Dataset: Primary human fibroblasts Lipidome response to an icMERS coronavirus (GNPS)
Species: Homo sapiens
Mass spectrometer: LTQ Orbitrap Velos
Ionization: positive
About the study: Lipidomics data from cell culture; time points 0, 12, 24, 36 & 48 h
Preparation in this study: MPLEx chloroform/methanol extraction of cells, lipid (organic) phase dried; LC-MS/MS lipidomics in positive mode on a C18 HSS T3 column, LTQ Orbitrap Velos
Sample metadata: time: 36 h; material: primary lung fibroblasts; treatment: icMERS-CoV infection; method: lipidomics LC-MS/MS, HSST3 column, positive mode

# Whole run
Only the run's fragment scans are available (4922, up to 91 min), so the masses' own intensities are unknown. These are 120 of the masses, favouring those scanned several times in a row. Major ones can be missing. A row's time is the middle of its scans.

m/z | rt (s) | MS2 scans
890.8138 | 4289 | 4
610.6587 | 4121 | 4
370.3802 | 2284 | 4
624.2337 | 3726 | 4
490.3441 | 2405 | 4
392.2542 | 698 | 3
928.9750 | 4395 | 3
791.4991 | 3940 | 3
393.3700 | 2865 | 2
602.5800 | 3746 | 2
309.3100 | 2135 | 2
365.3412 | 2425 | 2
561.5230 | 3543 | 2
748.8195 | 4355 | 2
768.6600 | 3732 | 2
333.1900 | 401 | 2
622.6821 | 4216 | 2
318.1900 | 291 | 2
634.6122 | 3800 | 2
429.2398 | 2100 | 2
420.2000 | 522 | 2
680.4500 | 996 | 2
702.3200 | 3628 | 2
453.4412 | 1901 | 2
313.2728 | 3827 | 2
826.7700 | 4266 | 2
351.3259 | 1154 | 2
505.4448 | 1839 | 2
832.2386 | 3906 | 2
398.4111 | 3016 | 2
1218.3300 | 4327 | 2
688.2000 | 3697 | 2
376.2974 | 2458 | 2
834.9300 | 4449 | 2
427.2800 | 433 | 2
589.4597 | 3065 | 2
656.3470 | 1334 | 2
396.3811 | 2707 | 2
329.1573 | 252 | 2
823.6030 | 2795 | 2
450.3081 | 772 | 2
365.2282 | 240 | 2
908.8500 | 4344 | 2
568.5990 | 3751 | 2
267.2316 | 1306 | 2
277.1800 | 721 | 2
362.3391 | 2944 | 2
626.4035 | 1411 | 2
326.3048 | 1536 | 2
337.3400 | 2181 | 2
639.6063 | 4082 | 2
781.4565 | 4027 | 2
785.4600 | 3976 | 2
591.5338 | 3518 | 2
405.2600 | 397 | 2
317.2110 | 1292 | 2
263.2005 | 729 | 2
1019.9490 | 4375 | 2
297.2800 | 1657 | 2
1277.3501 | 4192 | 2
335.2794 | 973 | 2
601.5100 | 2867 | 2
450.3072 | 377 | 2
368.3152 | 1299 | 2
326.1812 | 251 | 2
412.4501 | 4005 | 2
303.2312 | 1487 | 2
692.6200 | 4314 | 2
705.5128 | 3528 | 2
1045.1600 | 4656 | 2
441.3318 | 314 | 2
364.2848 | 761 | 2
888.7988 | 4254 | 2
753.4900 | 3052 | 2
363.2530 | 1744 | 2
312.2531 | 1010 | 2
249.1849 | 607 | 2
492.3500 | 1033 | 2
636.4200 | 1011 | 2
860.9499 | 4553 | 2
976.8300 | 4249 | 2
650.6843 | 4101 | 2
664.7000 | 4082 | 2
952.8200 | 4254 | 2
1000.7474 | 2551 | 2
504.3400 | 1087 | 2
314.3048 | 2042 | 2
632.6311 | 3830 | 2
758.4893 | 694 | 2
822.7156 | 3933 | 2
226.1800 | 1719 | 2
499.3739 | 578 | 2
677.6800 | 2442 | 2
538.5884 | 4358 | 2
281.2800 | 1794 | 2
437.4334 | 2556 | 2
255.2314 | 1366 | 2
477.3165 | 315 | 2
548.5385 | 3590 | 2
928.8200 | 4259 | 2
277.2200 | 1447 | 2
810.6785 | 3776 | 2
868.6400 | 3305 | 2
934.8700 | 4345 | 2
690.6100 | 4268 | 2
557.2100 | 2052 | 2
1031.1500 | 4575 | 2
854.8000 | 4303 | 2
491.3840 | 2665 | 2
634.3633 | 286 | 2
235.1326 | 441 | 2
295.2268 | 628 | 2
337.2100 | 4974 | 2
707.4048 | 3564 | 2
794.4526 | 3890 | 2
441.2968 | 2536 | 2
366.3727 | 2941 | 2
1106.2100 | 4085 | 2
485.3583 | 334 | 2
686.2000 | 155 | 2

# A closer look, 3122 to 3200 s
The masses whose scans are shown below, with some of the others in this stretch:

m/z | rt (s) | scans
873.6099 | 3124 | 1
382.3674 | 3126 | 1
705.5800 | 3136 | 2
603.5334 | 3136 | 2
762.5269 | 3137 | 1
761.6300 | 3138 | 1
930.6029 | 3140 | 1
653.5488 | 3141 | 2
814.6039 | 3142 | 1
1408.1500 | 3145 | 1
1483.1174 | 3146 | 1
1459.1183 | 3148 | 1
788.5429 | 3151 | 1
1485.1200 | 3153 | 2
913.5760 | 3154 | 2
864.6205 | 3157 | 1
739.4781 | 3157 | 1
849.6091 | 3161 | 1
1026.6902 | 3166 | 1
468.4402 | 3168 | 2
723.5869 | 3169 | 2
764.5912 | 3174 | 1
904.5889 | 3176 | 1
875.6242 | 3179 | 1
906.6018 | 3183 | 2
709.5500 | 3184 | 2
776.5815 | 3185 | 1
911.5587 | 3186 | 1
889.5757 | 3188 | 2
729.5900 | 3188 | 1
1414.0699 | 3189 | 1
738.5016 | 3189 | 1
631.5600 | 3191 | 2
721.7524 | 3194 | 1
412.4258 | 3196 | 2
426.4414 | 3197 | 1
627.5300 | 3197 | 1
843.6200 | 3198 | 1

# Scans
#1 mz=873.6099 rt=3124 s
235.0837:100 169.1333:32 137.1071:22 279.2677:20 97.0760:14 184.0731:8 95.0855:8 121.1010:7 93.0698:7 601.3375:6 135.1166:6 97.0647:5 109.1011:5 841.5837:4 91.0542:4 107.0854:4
Low-mass fragments fit 137.1071 C8H13N2+, 135.1166 C10H15+, 121.1010 C9H13+, 97.0760 C5H9N2+, 95.0855 C7H11+, 93.0698 C7H9+.

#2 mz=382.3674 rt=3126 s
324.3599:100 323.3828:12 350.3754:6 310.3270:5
Ion formula C24H48NO2+; adduct and structure open.
Assigned peaks: m/z 324.3599 C22H46N+

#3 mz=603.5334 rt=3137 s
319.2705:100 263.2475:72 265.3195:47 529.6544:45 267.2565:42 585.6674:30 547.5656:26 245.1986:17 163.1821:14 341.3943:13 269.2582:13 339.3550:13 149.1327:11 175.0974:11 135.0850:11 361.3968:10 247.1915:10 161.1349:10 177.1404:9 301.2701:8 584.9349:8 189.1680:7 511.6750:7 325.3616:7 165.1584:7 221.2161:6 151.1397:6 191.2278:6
Ion formula C39H71O4+; adduct and structure open. A better scan would help confirm this.

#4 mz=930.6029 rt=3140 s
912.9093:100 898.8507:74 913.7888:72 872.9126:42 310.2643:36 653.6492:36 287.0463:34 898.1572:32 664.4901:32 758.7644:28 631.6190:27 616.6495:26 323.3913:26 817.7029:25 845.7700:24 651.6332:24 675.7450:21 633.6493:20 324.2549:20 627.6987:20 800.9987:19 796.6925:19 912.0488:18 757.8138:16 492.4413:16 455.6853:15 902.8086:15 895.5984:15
Ion formula probably C49H89NO13P+. This ion alone may not settle the call. Much of the strong signal is not assigned to this ion.

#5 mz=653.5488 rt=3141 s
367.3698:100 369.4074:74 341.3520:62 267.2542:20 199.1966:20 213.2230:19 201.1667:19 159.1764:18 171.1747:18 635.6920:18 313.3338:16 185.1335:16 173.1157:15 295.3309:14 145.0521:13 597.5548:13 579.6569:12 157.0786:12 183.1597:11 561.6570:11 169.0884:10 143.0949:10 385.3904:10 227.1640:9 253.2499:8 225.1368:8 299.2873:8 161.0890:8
Ion formula C43H73O4+; adduct and structure open. A better scan would help confirm this.

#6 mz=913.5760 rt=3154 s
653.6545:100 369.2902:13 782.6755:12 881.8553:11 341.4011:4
C49H86O13P+; most likely C49H85O13P as [M+H]+. No structure assigned. Likely class: Glycerophospholipids. A better scan would help confirm this.

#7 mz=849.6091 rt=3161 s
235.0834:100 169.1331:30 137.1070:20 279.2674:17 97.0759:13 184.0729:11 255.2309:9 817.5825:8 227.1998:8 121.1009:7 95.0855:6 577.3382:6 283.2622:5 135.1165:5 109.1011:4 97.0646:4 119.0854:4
Low-mass fragments fit 137.1070 C8H13N2+, 121.1009 C9H13+, 97.0759 C5H9N2+, 95.0855 C7H11+.

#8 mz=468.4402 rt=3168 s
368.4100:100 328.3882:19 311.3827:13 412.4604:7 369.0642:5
Ion formula C29H58NO3+; adduct and structure open. A better scan would help confirm this.

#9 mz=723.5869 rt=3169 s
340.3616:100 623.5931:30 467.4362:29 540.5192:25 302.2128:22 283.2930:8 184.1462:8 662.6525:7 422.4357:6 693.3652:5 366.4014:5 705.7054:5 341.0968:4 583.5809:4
C42H79N2O7+; most likely C42H78N2O7 as [M+H]+. No structure assigned. A better scan would help confirm this.
Assigned peaks: m/z 623.5931 C40H79O4+; m/z 422.4357 C28H56NO+; m/z 302.2128 C19H28NO2+
Candidates for C42H78N2O7 [M+H]+, with the chance of each: 0.12 CCCCCCCCCCCCCCCC(=O)OCCN1C(C)(C)CC(OC(=O)CCC(=O)OC2CC(C)(C)N(CCO)C(C)(C)C2)CC1(C)C (in silico); 0.88 something else

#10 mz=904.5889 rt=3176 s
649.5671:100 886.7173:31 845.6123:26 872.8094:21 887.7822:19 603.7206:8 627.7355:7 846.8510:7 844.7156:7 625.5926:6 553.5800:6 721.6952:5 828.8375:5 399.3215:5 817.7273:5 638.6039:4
Probably PI 38:4, C47H83O13P, as [M+NH4]+.
Assigned peaks: m/z 649.5671 C41H78O3P+; m/z 625.5926 C43H77O2+

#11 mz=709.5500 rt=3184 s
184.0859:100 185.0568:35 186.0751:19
Probably PC 29:0, C37H74NO8P, as [M+NH4]+. A better scan would help confirm this.
Assigned peaks: m/z 186.0751 C8H12NO4+

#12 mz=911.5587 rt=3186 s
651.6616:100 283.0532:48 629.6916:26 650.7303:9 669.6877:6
Ion formula probably C47H85NaO13P+. A better scan would help confirm this. Much of the strong signal is not assigned to this ion.

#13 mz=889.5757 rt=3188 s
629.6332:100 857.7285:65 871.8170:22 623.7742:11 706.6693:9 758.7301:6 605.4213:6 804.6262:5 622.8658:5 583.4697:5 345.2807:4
Ion formula probably C47H86O13P+. A better scan would help confirm this. Much of the strong signal is not assigned to this ion.

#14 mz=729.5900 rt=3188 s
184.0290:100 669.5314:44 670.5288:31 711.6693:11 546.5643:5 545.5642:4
Tentatively the lipid SM 36:2;O2 (C41H81N2O6P, [M+H]+). A better scan would help confirm this.
Assigned peaks: m/z 669.5314 C38H74N2O5P+; m/z 546.5643 C37H72NO+; m/z 545.5642 C38H73O+

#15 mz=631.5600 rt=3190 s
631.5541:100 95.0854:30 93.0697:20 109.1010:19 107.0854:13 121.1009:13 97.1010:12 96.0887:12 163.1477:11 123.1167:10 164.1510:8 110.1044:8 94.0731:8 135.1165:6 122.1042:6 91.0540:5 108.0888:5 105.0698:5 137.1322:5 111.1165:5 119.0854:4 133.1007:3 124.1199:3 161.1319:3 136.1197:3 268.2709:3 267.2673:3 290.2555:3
Ranked ion formulas (unconfirmed): C36H75N2O6+ 0.78. Under C36H75N2O6+: assigned ions: 267.2673 C18H35O+, 163.1477 C12H19+, 161.1319 C12H17+, 137.1322 C10H17+, 135.1165 C10H15+, 133.1007 C10H13+, 123.1167 C9H15+, 121.1009 C9H13+, 119.0854 C9H11+, 111.1165 C8H15+, 109.1010 C8H13+, 107.0854 C8H11+, 105.0698 C8H9+, 97.1010 C7H13+, 95.0854 C7H11+, 93.0697 C7H9+, 91.0540 C7H7+.

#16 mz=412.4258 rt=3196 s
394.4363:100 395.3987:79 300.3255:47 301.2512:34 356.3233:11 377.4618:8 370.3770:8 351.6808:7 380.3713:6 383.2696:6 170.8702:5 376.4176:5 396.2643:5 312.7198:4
Ion formula probably C25H54N3O+. A better scan would help confirm this.

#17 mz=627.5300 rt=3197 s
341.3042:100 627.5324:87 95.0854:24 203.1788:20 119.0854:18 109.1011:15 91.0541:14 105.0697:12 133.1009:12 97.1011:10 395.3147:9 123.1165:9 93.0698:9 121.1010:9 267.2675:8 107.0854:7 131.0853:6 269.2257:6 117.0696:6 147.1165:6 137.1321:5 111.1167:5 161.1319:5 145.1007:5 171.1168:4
Ranked ion formulas (unconfirmed): C41H71O4+ 0.22. Low-mass fragments fit 147.1165 C11H15+, 137.1321 C10H17+, 133.1009 C10H13+, 131.0853 C10H11+, 123.1165 C9H15+, 121.1010 C9H13+, 119.0854 C9H11+, 117.0696 C9H9+, 109.1011 C8H13+, 107.0854 C8H11+, 105.0697 C8H9+, 97.1011 C7H13+, 95.0854 C7H11+, 93.0698 C7H9+, 91.0541 C7H7+.

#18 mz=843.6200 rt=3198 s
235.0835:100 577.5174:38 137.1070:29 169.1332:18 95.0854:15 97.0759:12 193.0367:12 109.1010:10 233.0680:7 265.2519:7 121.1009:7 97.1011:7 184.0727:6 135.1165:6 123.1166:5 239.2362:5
Low-mass fragments fit 137.1070 C8H13N2+, 135.1165 C10H15+, 123.1166 C9H15+, 121.1009 C9H13+, 109.1010 C8H13+, 97.1011 C7H13+, 97.0759 C5H9N2+, 95.0854 C7H11+.

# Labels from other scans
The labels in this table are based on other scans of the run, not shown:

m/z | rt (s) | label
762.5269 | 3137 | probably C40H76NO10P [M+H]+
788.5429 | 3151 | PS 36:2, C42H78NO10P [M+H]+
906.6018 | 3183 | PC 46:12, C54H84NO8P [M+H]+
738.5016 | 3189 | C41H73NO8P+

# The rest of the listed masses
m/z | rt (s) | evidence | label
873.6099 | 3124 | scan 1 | unknown
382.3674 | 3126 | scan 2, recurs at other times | C24H48NO2+ (perhaps background, or a peak's tail)
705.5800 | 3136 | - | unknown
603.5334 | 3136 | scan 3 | probably C39H71O4+
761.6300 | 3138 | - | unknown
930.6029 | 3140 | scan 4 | tentatively C49H89NO13P+ (the spectrum may be mixed)
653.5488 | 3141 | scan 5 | probably C43H73O4+
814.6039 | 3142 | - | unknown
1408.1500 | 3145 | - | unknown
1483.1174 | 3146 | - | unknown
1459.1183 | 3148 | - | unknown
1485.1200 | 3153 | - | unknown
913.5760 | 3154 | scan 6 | probably C49H85O13P [M+H]+
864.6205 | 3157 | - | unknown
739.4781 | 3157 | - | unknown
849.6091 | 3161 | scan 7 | unknown
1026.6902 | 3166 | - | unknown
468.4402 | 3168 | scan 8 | probably C29H58NO3+
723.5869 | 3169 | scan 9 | probably C42H78N2O7 [M+H]+
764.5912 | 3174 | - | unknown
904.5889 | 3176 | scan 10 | likely PI 38:4, C47H83O13P [M+NH4]+
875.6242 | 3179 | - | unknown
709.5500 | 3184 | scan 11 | likely PC 29:0, C37H74NO8P [M+NH4]+
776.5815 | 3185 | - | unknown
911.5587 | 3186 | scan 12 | tentatively C47H85NaO13P+ (the spectrum may be mixed)
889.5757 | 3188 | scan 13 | tentatively C47H86O13P+ (the spectrum may be mixed)
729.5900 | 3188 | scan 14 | tentatively SM 36:2;O2, C41H81N2O6P [M+H]+
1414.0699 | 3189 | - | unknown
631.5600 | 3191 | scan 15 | unknown
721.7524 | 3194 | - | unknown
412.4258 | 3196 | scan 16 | tentatively C25H54N3O+
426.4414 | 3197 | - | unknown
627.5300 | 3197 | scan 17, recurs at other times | unknown (perhaps background, or a peak's tail)
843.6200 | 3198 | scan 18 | unknown